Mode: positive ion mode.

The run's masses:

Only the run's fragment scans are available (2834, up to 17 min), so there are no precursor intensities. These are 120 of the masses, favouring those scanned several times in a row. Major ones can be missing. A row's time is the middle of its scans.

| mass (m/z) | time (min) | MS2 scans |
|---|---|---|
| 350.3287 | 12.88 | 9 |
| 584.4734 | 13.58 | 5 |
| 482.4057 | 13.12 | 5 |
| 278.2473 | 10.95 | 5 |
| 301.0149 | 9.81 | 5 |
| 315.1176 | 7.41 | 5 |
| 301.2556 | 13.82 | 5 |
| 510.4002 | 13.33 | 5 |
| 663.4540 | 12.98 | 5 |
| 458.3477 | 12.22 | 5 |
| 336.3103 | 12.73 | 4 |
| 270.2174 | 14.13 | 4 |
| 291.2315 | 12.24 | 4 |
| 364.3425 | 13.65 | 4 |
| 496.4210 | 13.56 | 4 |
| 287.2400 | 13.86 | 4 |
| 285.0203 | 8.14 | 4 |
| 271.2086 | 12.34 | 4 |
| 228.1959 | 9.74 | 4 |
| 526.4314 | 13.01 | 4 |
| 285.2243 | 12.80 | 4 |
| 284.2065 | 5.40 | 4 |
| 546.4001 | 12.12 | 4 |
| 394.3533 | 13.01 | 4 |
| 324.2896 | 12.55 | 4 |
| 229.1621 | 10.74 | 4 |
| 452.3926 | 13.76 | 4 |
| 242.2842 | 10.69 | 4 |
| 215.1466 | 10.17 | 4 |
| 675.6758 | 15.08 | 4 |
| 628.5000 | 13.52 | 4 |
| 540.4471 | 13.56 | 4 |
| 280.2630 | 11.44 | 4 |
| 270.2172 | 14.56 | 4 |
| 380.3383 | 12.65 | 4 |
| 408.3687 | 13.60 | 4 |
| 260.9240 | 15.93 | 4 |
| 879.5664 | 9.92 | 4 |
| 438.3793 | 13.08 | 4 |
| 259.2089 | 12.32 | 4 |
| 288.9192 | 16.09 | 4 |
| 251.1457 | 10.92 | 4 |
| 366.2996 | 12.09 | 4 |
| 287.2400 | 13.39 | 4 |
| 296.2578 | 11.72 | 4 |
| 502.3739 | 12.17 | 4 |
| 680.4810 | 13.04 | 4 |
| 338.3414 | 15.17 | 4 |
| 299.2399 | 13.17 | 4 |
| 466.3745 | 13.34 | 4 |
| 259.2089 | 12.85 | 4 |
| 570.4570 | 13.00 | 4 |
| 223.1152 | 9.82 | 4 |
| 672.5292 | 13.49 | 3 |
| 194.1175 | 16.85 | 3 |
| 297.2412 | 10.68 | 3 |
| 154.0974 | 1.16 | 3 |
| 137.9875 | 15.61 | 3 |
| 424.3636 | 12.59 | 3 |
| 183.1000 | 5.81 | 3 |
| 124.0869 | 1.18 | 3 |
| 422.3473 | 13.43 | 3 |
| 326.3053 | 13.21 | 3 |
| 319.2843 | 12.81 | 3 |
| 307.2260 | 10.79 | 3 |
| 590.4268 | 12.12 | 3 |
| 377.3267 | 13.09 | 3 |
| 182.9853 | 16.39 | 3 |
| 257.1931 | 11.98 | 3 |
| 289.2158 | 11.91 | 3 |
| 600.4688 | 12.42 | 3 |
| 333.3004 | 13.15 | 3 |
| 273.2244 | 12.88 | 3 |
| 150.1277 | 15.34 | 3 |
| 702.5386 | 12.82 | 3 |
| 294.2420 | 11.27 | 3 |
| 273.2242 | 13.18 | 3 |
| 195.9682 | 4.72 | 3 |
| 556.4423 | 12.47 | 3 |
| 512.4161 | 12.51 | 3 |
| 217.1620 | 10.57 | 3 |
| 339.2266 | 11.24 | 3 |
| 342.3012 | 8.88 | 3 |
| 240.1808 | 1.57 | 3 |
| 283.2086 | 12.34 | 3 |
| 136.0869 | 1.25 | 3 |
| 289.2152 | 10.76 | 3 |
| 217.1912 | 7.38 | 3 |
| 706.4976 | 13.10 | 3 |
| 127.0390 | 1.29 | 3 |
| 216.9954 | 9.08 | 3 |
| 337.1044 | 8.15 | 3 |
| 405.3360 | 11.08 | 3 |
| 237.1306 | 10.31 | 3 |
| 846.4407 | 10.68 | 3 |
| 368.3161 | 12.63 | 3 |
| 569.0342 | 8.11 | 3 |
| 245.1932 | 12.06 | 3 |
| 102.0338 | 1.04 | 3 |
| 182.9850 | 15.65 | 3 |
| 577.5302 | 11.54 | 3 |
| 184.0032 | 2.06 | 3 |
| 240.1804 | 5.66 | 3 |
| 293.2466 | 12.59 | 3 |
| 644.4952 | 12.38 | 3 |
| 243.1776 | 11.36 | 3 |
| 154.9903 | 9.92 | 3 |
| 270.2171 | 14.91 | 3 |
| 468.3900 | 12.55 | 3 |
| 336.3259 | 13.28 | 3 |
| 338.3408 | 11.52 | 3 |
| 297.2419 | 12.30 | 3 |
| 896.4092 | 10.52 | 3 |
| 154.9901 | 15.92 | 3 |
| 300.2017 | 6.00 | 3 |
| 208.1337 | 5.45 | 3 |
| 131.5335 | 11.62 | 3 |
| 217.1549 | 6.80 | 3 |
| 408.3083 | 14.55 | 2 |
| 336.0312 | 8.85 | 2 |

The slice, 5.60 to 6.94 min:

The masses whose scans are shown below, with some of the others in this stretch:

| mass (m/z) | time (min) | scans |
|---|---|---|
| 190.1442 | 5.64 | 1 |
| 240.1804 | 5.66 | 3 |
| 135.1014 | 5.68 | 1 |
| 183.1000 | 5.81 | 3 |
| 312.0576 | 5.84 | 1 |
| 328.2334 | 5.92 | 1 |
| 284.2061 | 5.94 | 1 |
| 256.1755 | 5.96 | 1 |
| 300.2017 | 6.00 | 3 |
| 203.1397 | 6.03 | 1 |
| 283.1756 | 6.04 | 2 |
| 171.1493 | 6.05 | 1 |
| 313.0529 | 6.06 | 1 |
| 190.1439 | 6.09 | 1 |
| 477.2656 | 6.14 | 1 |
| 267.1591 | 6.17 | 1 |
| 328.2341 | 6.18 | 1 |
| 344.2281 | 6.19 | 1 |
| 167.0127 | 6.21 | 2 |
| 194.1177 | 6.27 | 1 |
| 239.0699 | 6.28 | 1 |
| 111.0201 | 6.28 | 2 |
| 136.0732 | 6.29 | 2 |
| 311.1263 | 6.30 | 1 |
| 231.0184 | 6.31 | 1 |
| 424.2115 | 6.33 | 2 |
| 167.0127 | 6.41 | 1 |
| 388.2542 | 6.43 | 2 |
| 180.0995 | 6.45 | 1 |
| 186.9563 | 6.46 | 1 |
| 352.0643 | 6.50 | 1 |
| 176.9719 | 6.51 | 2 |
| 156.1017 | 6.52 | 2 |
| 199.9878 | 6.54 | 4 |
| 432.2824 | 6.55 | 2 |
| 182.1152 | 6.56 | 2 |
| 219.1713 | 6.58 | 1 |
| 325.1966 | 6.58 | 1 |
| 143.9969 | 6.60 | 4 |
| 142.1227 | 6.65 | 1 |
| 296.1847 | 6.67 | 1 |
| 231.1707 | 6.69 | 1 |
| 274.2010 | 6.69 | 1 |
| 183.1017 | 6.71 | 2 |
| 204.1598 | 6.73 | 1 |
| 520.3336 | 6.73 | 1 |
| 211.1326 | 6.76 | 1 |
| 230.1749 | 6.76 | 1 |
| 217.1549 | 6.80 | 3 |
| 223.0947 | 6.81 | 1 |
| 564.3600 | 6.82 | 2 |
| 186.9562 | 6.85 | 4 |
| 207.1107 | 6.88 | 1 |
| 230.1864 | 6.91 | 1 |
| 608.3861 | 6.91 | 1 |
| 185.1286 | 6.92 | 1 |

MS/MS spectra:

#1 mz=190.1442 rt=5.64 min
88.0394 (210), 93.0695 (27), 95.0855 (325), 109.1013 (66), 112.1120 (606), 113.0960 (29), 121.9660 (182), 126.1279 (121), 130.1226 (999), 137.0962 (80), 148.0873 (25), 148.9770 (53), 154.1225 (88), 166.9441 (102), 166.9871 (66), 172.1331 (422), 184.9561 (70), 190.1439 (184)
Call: Ion C9H20NO3+, likely [M+H]+ of C9H19NO3; structure open.
Chance of each structure for C9H19NO3 [M+H]+:
CCCCCC(O)C(N)CC(=O)O (in silico): 12%
not listed: 88%
Fragment ions:
m/z 190.1439 C9H20NO3+ precursor
m/z 172.1331 C9H18NO2+ (H2O lost)
m/z 154.1225 C9H16NO+ (2 H2O lost)
m/z 137.0962 C9H13O+ (2 H2O + NH3 lost)
m/z 130.1226 C7H16NO+ (C2H4O2 lost)
m/z 126.1279 C8H16N+ (CH2O2 + H2O lost)
m/z 112.1120 C7H14N+ (C2H6O3 lost)
m/z 109.1013 C8H13+
m/z 95.0855 C7H11+
m/z 88.0394 C3H6NO2+

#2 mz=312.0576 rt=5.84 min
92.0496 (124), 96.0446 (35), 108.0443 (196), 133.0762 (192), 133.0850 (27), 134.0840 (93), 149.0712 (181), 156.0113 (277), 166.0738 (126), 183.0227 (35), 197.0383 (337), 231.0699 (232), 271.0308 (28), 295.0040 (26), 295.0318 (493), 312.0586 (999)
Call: Mass differences fit NH3 to 295.0318. Fragments with one fitting formula: 133.0762 C8H9N2+, 92.0496 C6H6N+. Tentative formulas, best first: C13H15ClN3O2S+ 0.41.

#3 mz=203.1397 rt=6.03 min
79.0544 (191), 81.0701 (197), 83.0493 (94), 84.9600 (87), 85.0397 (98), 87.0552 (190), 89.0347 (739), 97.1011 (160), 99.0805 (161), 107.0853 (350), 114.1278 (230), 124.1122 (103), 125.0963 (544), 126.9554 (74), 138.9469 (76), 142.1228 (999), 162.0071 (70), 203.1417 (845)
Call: Level 3: C9H15NO3 | [M+NH4]+ | prima-1 or isomer | O=C1C2CCN(CC2)C1(CO)CO.
Fragment ions:
m/z 142.1228 C8H16NO+ (CH3NO2 lost)
m/z 125.0963 C8H13O+ (CH6N2O2 lost)
m/z 124.1122 C8H14N+ (CH5NO3 lost)
m/z 114.1278 C7H16N+ (C2H3NO3 lost)
m/z 107.0853 C8H11+
m/z 99.0805 C6H11O+
m/z 97.1011 C7H13+
m/z 89.0347 C2H5N2O2+
m/z 87.0552 C3H7N2O+
m/z 85.0397 C3H5N2O+
m/z 83.0493 C5H7O+
m/z 81.0701 C6H9+
m/z 79.0544 C6H7+

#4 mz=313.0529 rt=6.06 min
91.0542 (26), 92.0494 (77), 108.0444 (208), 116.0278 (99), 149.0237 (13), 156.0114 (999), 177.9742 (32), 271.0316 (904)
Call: [M+H]+ of C12H13ClN4O2S, probably Sulfaclomide, Cc1nc(C)c(Cl)c(NS(=O)(=O)c2ccc(N)cc2)n1.
Chance of each structure for C12H13ClN4O2S [M+H]+:
Sulfaclomide, Cc1nc(C)c(Cl)c(NS(=O)(=O)c2ccc(N)cc2)n1: 82%
not listed: 18%
Fragment ions:
m/z 271.0316 C11H12ClN2O2S+ (CH2N2 lost)
m/z 156.0114 C6H6NO2S+ from *S(=O)(=O)c1ccc(N)cc1
m/z 116.0278 C3H6N3S+
m/z 108.0444 C6H6NO+
m/z 92.0494 C6H6N+ from *c1ccc(N)cc1

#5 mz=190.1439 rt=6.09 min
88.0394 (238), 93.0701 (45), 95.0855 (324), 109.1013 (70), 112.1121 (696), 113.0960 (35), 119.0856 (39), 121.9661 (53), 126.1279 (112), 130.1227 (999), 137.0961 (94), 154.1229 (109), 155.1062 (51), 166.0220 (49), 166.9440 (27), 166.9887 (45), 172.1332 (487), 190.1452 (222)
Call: Ion C9H20NO3+, likely [M+H]+ of C9H19NO3; structure open. Class: Carboxylic acids and derivatives.
Chance of each structure for C9H19NO3 [M+H]+:
CCCCCC(O)C(N)CC(=O)O (in silico): 19%
CCCCC(O)CC(N)CC(=O)O (in silico): 3%
not listed: 78%
Fragment ions:
m/z 190.1452 C9H20NO3+ precursor
m/z 172.1332 C9H18NO2+ (H2O lost)
m/z 155.1062 C9H15O2+ (H2O + NH3 lost)
m/z 154.1229 C9H16NO+ (2 H2O lost)
m/z 137.0961 C9H13O+ (2 H2O + NH3 lost)
m/z 130.1227 C7H16NO+ (C2H4O2 lost)
m/z 126.1279 C8H16N+ (CH2O2 + H2O lost)
m/z 112.1121 C7H14N+ (C2H6O3 lost)
m/z 109.1013 C8H13+
m/z 95.0855 C7H11+
m/z 93.0701 C7H9+
m/z 88.0394 C3H6NO2+

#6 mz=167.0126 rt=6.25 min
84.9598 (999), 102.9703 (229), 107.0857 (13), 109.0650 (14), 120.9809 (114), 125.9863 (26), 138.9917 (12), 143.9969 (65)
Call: Reads as inorganic or metal-containing ion.

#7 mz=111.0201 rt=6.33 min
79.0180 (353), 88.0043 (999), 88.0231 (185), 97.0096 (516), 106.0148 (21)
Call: Best ion formula, uncertain: C2H8O3P+. Much of the strong signal is not assigned to this ion.

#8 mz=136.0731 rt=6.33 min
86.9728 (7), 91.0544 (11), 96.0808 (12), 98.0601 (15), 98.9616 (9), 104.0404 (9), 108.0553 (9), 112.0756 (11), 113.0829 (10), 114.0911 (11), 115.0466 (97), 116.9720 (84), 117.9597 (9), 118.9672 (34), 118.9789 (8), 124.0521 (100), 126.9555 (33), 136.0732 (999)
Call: Fragments with one fitting formula: 108.0553 C5H6N3+, 96.0808 C6H10N+.

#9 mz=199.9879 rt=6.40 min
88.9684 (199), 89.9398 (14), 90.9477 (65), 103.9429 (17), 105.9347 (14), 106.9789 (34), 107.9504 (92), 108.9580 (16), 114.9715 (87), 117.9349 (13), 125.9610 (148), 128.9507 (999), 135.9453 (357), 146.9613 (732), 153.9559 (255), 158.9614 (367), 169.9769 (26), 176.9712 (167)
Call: Reads as inorganic or metal-containing ion.

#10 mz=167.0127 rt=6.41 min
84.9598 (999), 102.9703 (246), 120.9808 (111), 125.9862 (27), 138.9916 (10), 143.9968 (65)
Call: Reads as inorganic or metal-containing ion.

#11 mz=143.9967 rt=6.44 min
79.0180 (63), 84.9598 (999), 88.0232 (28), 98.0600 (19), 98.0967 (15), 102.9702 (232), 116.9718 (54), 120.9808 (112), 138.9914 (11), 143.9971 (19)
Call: Probably not a sample metabolite as such: calcium adduct ion, CaC3H6NO3+.

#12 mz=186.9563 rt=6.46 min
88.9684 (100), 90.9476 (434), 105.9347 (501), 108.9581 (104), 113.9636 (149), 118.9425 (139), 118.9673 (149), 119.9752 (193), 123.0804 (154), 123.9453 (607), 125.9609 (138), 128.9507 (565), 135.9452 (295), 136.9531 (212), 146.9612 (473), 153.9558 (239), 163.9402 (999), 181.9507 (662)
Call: Reads as inorganic or metal-containing ion.

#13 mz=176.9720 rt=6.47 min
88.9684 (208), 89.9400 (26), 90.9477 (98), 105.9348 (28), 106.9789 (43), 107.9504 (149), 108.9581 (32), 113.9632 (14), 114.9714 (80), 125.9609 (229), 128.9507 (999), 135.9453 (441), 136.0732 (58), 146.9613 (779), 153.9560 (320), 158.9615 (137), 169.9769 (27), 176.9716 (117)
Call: Reads as inorganic or metal-containing ion.

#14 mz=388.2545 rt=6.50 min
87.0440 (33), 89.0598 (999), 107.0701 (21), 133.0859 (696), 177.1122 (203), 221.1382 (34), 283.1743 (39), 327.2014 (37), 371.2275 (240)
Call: [M+NH4]+ of C16H34O9: Octaethylene glycol, OCCOCCOCCOCCOCCOCCOCCOCCO. Class: Organooxygen compounds.
Chance of each structure for C16H34O9 [M+NH4]+:
Octaethylene glycol, OCCOCCOCCOCCOCCOCCOCCOCCO: 91%
not listed: 9%
Fragment ions:
m/z 371.2275 C16H35O9+ (NH3 lost)
m/z 177.1122 C8H17O4+ from *CCOCCOCCOCCO
m/z 133.0859 C6H13O3+ from *CCOCCOCCO
m/z 89.0598 C4H9O2+ from *CCOCCO

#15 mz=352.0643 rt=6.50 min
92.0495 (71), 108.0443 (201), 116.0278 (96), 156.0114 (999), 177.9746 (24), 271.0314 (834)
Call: Tentatively Chlorsulfaquinoxaline, Nc1ccc(S(=O)(=O)Nc2cnc3c(Cl)cccc3n2)cc1 (C14H11ClN4O2S, [M+NH4]+).
Fragment ions:
m/z 271.0314 C11H12ClN2O2S+ (C3H3N3 lost)
m/z 116.0278 C3H6N3S+
m/z 108.0443 C6H6NO+
m/z 92.0495 C6H6N+

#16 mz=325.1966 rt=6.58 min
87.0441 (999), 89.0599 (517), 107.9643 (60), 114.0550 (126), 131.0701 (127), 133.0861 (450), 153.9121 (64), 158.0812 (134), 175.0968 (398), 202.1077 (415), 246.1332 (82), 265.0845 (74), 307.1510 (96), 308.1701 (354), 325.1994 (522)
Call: Mass differences fit NH3 to 308.1701. Fragments with one fitting formula: 114.0550 C5H8NO2+, 89.0599 C4H9O2+, 87.0441 C4H7O2+. Tentative formulas, best first: C13H29N2O7+ 0.43.

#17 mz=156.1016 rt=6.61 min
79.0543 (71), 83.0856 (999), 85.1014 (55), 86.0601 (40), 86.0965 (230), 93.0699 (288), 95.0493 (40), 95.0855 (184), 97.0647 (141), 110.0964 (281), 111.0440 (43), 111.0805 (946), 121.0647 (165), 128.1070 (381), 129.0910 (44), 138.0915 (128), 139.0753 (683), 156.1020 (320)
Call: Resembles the [M+H-H2O]+ spectrum of Norepinephrine (NCC(O)c1ccc(O)c(O)c1, m/z 152.0706); the precursor differs by +H4. Ion formula C8H14NO2+. The scaffold is a hypothesis.
Fragment ions:
m/z 156.1020 C8H14NO2+ precursor
m/z 139.0753 C8H11O2+ (NH3 lost)
m/z 138.0915 C8H12NO+ (H2O lost)
m/z 129.0910 C7H13O2+ (HCN lost)
m/z 128.1070 C7H14NO+ (CO lost)
m/z 111.0805 C7H11O+ (CH3NO lost)
m/z 111.0440 C6H7O2+ (C2H7N lost)
m/z 110.0964 C7H12N+ (CH2O2 lost)
m/z 97.0647 C6H9O+ (C2H5NO lost)
m/z 95.0855 C7H11+ (CH3NO2 lost)
m/z 95.0493 C6H7O+ (C2H7NO lost)
m/z 93.0699 C7H9+ (CH5NO2 lost)
m/z 85.1014 C6H13+ (C2HNO2 lost)
m/z 83.0856 C6H11+ (C2H3NO2 lost)
m/z 79.0543 C6H7+ (C2H7NO2 lost)

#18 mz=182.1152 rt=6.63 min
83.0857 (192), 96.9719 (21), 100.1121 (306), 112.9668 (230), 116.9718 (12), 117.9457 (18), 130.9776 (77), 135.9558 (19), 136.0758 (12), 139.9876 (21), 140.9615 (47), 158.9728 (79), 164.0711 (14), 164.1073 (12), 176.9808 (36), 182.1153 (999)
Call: Ion C8H17NNaO2+, likely [M+Na]+ of C8H17NO2; structure open. This ion alone may not settle the call.
Fragment ions:
m/z 182.1153 C8H17NNaO2+ precursor
m/z 100.1121 C6H14N+ (C2H3NaO2 lost)
m/z 83.0857 C6H11+ (C2H6NNaO2 lost)

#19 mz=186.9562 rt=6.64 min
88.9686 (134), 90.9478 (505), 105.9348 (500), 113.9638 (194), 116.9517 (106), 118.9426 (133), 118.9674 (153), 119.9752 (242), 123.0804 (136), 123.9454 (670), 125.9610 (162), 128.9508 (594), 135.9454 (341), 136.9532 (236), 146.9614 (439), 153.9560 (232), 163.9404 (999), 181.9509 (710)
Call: Reads as inorganic or metal-containing ion.

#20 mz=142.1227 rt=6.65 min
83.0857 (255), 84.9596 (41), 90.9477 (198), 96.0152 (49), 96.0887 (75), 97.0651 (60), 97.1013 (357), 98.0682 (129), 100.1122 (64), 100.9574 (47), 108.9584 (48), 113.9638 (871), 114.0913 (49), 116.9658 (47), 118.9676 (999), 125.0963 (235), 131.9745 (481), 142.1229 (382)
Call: Best ion formula, uncertain: C8H16NO+. Much of the strong signal is not assigned to this ion.

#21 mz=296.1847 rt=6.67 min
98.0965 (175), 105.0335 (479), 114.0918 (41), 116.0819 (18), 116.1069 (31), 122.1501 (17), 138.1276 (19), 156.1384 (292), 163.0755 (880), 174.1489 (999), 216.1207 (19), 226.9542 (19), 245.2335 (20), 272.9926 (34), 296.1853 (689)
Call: Tentative formulas, best first: C16H26NO4+ 0.77. Assuming C16H26NO4+: assigned ions: 174.1489 C9H20NO2+, 163.0755 C10H11O2+, 156.1384 C9H18NO+, 114.0918 C6H12NO+, 105.0335 C7H5O+, 98.0965 C6H12N+.

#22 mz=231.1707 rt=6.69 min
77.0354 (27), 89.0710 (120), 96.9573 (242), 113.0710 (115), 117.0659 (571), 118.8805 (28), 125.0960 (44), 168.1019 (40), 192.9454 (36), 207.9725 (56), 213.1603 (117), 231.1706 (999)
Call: Best ion formula, uncertain: C11H23N2O3+.
Fragment ions:
m/z 231.1706 C11H23N2O3+ precursor
m/z 213.1603 C11H21N2O2+ (H2O lost)
m/z 168.1019 C9H14NO2+
m/z 125.0960 C8H13O+
m/z 117.0659 C4H9N2O2+
m/z 113.0710 C5H9N2O+
m/z 89.0710 C3H9N2O+

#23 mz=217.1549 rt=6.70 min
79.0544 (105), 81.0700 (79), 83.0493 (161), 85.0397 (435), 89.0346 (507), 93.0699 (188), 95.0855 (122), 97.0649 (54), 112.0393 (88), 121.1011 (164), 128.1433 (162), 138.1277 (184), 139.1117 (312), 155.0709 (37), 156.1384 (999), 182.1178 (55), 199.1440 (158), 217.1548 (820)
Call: Ion C10H21N2O3+, likely [M+H]+ of C10H20N2O3; structure open.
Fragment ions:
m/z 217.1548 C10H21N2O3+ precursor
m/z 199.1440 C10H19N2O2+ (H2O lost)
m/z 182.1178 C10H16NO2+ (H2O + NH3 lost)
m/z 156.1384 C9H18NO+ (CH3NO2 lost)
m/z 139.1117 C9H15O+ (CH6N2O2 lost)
m/z 138.1277 C9H16N+ (CH5NO3 lost)
m/z 128.1433 C8H18N+ (C2H3NO3 lost)
m/z 121.1011 C9H13+
m/z 112.0393 C5H6NO2+
m/z 97.0649 C6H9O+
m/z 95.0855 C7H11+
m/z 93.0699 C7H9+
m/z 89.0346 C2H5N2O2+
m/z 85.0397 C3H5N2O+
m/z 83.0493 C5H7O+
m/z 81.0700 C6H9+
m/z 79.0544 C6H7+

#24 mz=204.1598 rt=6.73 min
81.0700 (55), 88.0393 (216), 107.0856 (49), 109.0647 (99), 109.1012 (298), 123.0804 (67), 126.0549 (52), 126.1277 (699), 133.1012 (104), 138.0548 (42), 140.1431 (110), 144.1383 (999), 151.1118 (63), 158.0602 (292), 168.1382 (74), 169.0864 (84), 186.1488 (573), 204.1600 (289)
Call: Ion C10H22NO3+, likely [M+H]+ of C10H21NO3; structure open.
Chance of each structure for C10H21NO3 [M+H]+:
CCCCCCC(O)C(N)CC(=O)O (in silico): 8%
CCCCCC(O)CC(N)CC(=O)O (in silico): 7%
not listed: 85%
Fragment ions:
m/z 204.1600 C10H22NO3+ precursor
m/z 186.1488 C10H20NO2+ (H2O lost)
m/z 168.1382 C10H18NO+ (2 H2O lost)
m/z 151.1118 C10H15O+ (2 H2O + NH3 lost)
m/z 144.1383 C8H18NO+ (C2H4O2 lost)
m/z 140.1431 C9H18N+ (CH2O2 + H2O lost)
m/z 133.1012 C10H13+
m/z 126.1277 C8H16N+ (C2H6O3 lost)
m/z 123.0804 C8H11O+
m/z 109.1012 C8H13+
m/z 109.0647 C7H9O+
m/z 107.0856 C8H11+
m/z 88.0393 C3H6NO2+
m/z 81.0700 C6H9+

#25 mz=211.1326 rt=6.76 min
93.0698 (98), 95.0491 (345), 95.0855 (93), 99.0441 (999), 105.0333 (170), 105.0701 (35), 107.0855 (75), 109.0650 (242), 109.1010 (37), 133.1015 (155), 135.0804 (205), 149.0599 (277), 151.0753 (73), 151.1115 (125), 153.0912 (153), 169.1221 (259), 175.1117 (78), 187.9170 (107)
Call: Composition C12H19O3+; not identified further.
Fragment ions:
m/z 175.1117 C12H15O+ (2 H2O lost)
m/z 169.1221 C10H17O2+ (C2H2O lost)
m/z 153.0912 C9H13O2+ (C3H6O lost)
m/z 151.1115 C10H15O+ (C2H4O2 lost)
m/z 151.0753 C9H11O2+ (C3H8O lost)
m/z 149.0599 C9H9O2+
m/z 135.0804 C9H11O+ (C3H8O2 lost)
m/z 133.1015 C10H13+ (C2H6O3 lost)
m/z 109.0650 C7H9O+
m/z 107.0855 C8H11+
m/z 105.0333 C7H5O+
m/z 99.0441 C5H7O2+
m/z 95.0855 C7H11+
m/z 95.0491 C6H7O+
m/z 93.0698 C7H9+

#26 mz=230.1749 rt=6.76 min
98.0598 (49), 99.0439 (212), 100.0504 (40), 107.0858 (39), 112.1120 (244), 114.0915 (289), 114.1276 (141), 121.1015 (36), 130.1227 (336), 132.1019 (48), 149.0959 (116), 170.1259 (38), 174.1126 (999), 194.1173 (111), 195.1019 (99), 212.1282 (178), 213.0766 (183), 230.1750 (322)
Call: [M+H]+ of C12H23NO3, probably Icaridin, CCC(C)OC(=O)N1CCCCC1CCO. Class: Piperidines.
Chance of each structure for C12H23NO3 [M+H]+:
Icaridin, CCC(C)OC(=O)N1CCCCC1CCO: 88%
not listed: 12%
Fragment ions:
m/z 230.1750 C12H24NO3+ precursor
m/z 174.1126 C8H16NO3+ from *OC(=O)N1CCCCC1CCO
m/z 149.0959 C10H13O+
m/z 132.1019 C6H14NO2+ (C6H10O lost)
m/z 130.1227 C7H16NO+ from *N1CCCCC1CCO
m/z 114.1276 C7H16N+
m/z 114.0915 C6H12NO+
m/z 112.1120 C7H14N+
m/z 99.0439 C5H7O2+
m/z 98.0598 C5H8NO+

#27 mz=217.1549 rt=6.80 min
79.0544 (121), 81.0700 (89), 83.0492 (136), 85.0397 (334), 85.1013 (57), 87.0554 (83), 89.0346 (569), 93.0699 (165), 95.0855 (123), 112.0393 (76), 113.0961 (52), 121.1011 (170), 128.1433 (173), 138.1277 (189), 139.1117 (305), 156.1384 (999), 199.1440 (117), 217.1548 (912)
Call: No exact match. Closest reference: prima-1, O=C1C2CCN(CC2)C1(CO)CO ([M+NH4]+ 203.1390), shifted by +14.0157 (+CH2). Ion C10H21N2O3+, neutral C10H17NO3. The link is tentative.
Fragment ions:
m/z 217.1548 C10H21N2O3+ precursor
m/z 199.1440 C10H19N2O2+ (H2O lost)
m/z 156.1384 C9H18NO+ (CH3NO2 lost)
m/z 139.1117 C9H15O+ (CH6N2O2 lost)
m/z 138.1277 C9H16N+ (CH5NO3 lost)
m/z 128.1433 C8H18N+ (C2H3NO3 lost)
m/z 121.1011 C9H13+
m/z 113.0961 C7H13O+
m/z 95.0855 C7H11+
m/z 93.0699 C7H9+
m/z 89.0346 C2H5N2O2+
m/z 87.0554 C3H7N2O+
m/z 85.1013 C6H13+
m/z 85.0397 C3H5N2O+
m/z 83.0492 C5H7O+
m/z 81.0700 C6H9+
m/z 79.0544 C6H7+

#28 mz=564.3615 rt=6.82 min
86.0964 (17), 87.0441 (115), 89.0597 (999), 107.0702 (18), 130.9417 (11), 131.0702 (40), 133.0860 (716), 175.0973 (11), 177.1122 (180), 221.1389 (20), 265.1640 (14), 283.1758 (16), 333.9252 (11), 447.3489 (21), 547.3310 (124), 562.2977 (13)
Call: Level 2: dodecaethylene glycol | C24H50O13 | [M+NH4]+ | O(CCOCCOCCOCCOCCOCCO)CCOCCOCCOCCOCCOCCO.
Fragment ions:
m/z 547.3310 C24H51O13+ (NH3 lost)
m/z 265.1640 C12H25O6+ from *CCOCCOCCOCCOCCOCCO
m/z 221.1389 C10H21O5+ from *CCOCCOCCOCCOCCO
m/z 177.1122 C8H17O4+ from *CCOCCOCCOCCO
m/z 175.0973 C8H15O4+
m/z 133.0860 C6H13O3+ from *CCOCCOCCO
m/z 131.0702 C6H11O3+
m/z 89.0597 C4H9O2+ from *CCOCCO
m/z 87.0441 C4H7O2+

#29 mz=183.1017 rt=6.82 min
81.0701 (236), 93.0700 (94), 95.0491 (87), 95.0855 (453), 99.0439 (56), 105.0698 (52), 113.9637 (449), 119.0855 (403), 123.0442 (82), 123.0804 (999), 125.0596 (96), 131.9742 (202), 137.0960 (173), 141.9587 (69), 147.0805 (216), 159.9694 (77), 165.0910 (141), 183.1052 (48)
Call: Composition C10H15O3+; not identified further.
Fragment ions:
m/z 165.0910 C10H13O2+ (H2O lost)
m/z 147.0805 C10H11O+ (2 H2O lost)
m/z 137.0960 C9H13O+ (CH2O2 lost)
m/z 125.0596 C7H9O2+ (C3H6O lost)
m/z 123.0804 C8H11O+ (C2H4O2 lost)
m/z 123.0442 C7H7O2+ (C3H8O lost)
m/z 119.0855 C9H11+ (CH2O2 + H2O lost)
m/z 105.0698 C8H9+ (C2H6O3 lost)
m/z 99.0439 C5H7O2+ (C5H8O lost)
m/z 95.0855 C7H11+ (C3H4O3 lost)
m/z 95.0491 C6H7O+ (C4H8O2 lost)
m/z 93.0700 C7H9+ (C3H6O3 lost)
m/z 81.0701 C6H9+

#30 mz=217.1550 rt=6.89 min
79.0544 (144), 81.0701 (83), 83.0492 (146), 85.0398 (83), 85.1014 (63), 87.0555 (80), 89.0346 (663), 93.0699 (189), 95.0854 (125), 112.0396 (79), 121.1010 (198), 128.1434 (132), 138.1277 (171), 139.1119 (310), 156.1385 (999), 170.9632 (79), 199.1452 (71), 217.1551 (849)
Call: Level 3: related to the [M+NH4]+ ion of prima-1, O=C1C2CCN(CC2)C1(CO)CO, with +CH2 (+14.0157 Da). Ion C10H21N2O3+, neutral C10H17NO3. The scaffold is a hypothesis.
Fragment ions:
m/z 217.1551 C10H21N2O3+ precursor
m/z 199.1452 C10H19N2O2+ (H2O lost)
m/z 156.1385 C9H18NO+ (CH3NO2 lost)
m/z 139.1119 C9H15O+ (CH6N2O2 lost)
m/z 138.1277 C9H16N+ (CH5NO3 lost)
m/z 128.1434 C8H18N+ (C2H3NO3 lost)
m/z 121.1010 C9H13+
m/z 95.0854 C7H11+
m/z 93.0699 C7H9+
m/z 89.0346 C2H5N2O2+
m/z 87.0555 C3H7N2O+
m/z 85.1014 C6H13+
m/z 85.0398 C3H5N2O+
m/z 83.0492 C5H7O+
m/z 81.0701 C6H9+
m/z 79.0544 C6H7+

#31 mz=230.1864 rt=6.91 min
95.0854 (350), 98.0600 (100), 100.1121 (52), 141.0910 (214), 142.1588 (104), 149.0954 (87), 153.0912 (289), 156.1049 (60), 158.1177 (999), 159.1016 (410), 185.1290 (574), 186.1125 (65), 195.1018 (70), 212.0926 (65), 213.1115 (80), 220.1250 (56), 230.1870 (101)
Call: Mass differences fit C2H7N to 185.1290. Fragments with one fitting formula: 142.1588 C9H20N+, 100.1121 C6H14N+, 95.0854 C7H11+.

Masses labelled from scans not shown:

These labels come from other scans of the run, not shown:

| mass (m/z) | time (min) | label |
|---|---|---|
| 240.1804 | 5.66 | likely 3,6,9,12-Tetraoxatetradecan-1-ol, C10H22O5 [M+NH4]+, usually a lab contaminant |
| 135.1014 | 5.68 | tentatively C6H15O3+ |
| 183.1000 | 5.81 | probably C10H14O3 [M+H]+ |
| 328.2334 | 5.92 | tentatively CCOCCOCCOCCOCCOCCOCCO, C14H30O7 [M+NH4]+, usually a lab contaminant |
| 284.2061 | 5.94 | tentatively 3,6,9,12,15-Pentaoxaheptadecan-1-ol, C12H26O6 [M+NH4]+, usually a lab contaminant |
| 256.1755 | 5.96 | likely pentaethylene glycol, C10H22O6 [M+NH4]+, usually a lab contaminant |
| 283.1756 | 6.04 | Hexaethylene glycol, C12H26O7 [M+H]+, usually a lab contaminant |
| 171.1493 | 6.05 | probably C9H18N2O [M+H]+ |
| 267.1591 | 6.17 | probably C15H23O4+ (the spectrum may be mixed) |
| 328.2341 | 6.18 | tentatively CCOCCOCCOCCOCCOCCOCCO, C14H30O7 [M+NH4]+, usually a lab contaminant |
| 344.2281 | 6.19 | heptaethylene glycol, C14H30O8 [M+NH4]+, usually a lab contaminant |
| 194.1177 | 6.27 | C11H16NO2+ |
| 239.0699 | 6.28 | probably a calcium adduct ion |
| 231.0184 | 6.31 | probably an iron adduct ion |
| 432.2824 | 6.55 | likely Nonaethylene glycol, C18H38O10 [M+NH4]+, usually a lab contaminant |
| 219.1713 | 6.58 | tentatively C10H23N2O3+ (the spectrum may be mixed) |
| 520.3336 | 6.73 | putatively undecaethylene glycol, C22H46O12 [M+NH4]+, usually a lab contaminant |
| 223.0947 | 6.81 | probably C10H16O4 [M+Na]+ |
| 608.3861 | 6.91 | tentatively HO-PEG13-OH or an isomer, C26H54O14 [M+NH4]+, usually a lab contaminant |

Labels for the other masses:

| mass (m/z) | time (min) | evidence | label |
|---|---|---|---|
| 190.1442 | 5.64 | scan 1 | probably C9H19NO3 [M+H]+ |
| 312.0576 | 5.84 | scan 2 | unknown |
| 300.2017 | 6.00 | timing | probably [M+NH4]+ of the molecule that gives 283.1756 (Hexaethylene glycol), usually a lab contaminant |
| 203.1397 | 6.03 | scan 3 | tentatively prima-1 or an isomer, C9H15NO3 [M+NH4]+ |
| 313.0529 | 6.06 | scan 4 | likely Sulfaclomide, C12H13ClN4O2S [M+H]+ |
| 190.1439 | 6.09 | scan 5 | probably C9H19NO3 [M+H]+ |
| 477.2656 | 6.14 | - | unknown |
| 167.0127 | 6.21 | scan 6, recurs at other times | probably an inorganic or metal-containing ion (perhaps background, or a peak's tail) |
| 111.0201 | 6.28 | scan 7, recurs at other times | tentatively C2H8O3P+ (the spectrum may be mixed) (perhaps background, or a peak's tail) |
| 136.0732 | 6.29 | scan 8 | unknown |
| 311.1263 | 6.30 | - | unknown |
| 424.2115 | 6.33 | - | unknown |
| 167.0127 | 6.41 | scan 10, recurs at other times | probably an inorganic or metal-containing ion (perhaps background, or a peak's tail) |
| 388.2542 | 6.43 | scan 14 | Octaethylene glycol, C16H34O9 [M+NH4]+, usually a lab contaminant |
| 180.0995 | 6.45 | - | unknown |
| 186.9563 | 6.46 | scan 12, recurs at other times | probably an inorganic or metal-containing ion (perhaps background, or a peak's tail) |
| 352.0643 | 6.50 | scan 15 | tentatively Chlorsulfaquinoxaline, C14H11ClN4O2S [M+NH4]+ |
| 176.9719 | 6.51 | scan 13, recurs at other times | probably an inorganic or metal-containing ion (perhaps background, or a peak's tail) |
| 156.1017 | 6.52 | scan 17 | C8H14NO2+ |
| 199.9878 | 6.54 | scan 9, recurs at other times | probably an inorganic or metal-containing ion (perhaps background, or a peak's tail) |
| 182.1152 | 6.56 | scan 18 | probably C8H17NO2 [M+Na]+ |
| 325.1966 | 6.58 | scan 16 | unknown |
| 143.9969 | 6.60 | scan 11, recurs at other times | probably a calcium adduct ion (perhaps background, or a peak's tail) |
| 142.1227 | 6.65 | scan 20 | tentatively C8H16NO+ (the spectrum may be mixed) |
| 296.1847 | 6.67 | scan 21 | unknown |
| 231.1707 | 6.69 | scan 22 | tentatively C11H23N2O3+ |
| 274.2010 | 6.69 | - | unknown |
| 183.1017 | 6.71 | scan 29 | C10H15O3+ |
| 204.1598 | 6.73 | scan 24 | probably C10H21NO3 [M+H]+ |
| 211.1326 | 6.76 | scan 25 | C12H19O3+ |
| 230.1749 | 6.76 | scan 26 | likely Icaridin, C12H23NO3 [M+H]+ |
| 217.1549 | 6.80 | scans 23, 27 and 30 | probably C10H20N2O3 [M+H]+ |
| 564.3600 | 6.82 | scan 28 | putatively dodecaethylene glycol, C24H50O13 [M+NH4]+, usually a lab contaminant |
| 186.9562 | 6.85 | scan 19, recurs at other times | probably an inorganic or metal-containing ion (perhaps background, or a peak's tail) |
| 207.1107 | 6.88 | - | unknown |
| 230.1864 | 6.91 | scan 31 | unknown |
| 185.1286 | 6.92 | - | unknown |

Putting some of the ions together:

- At 6.04 min, 2 masses probably come from one molecule, Hexaethylene glycol (C12H26O7), usually a lab contaminant: 283.1756 [M+H]+ and 300.2017 [M+NH4]+.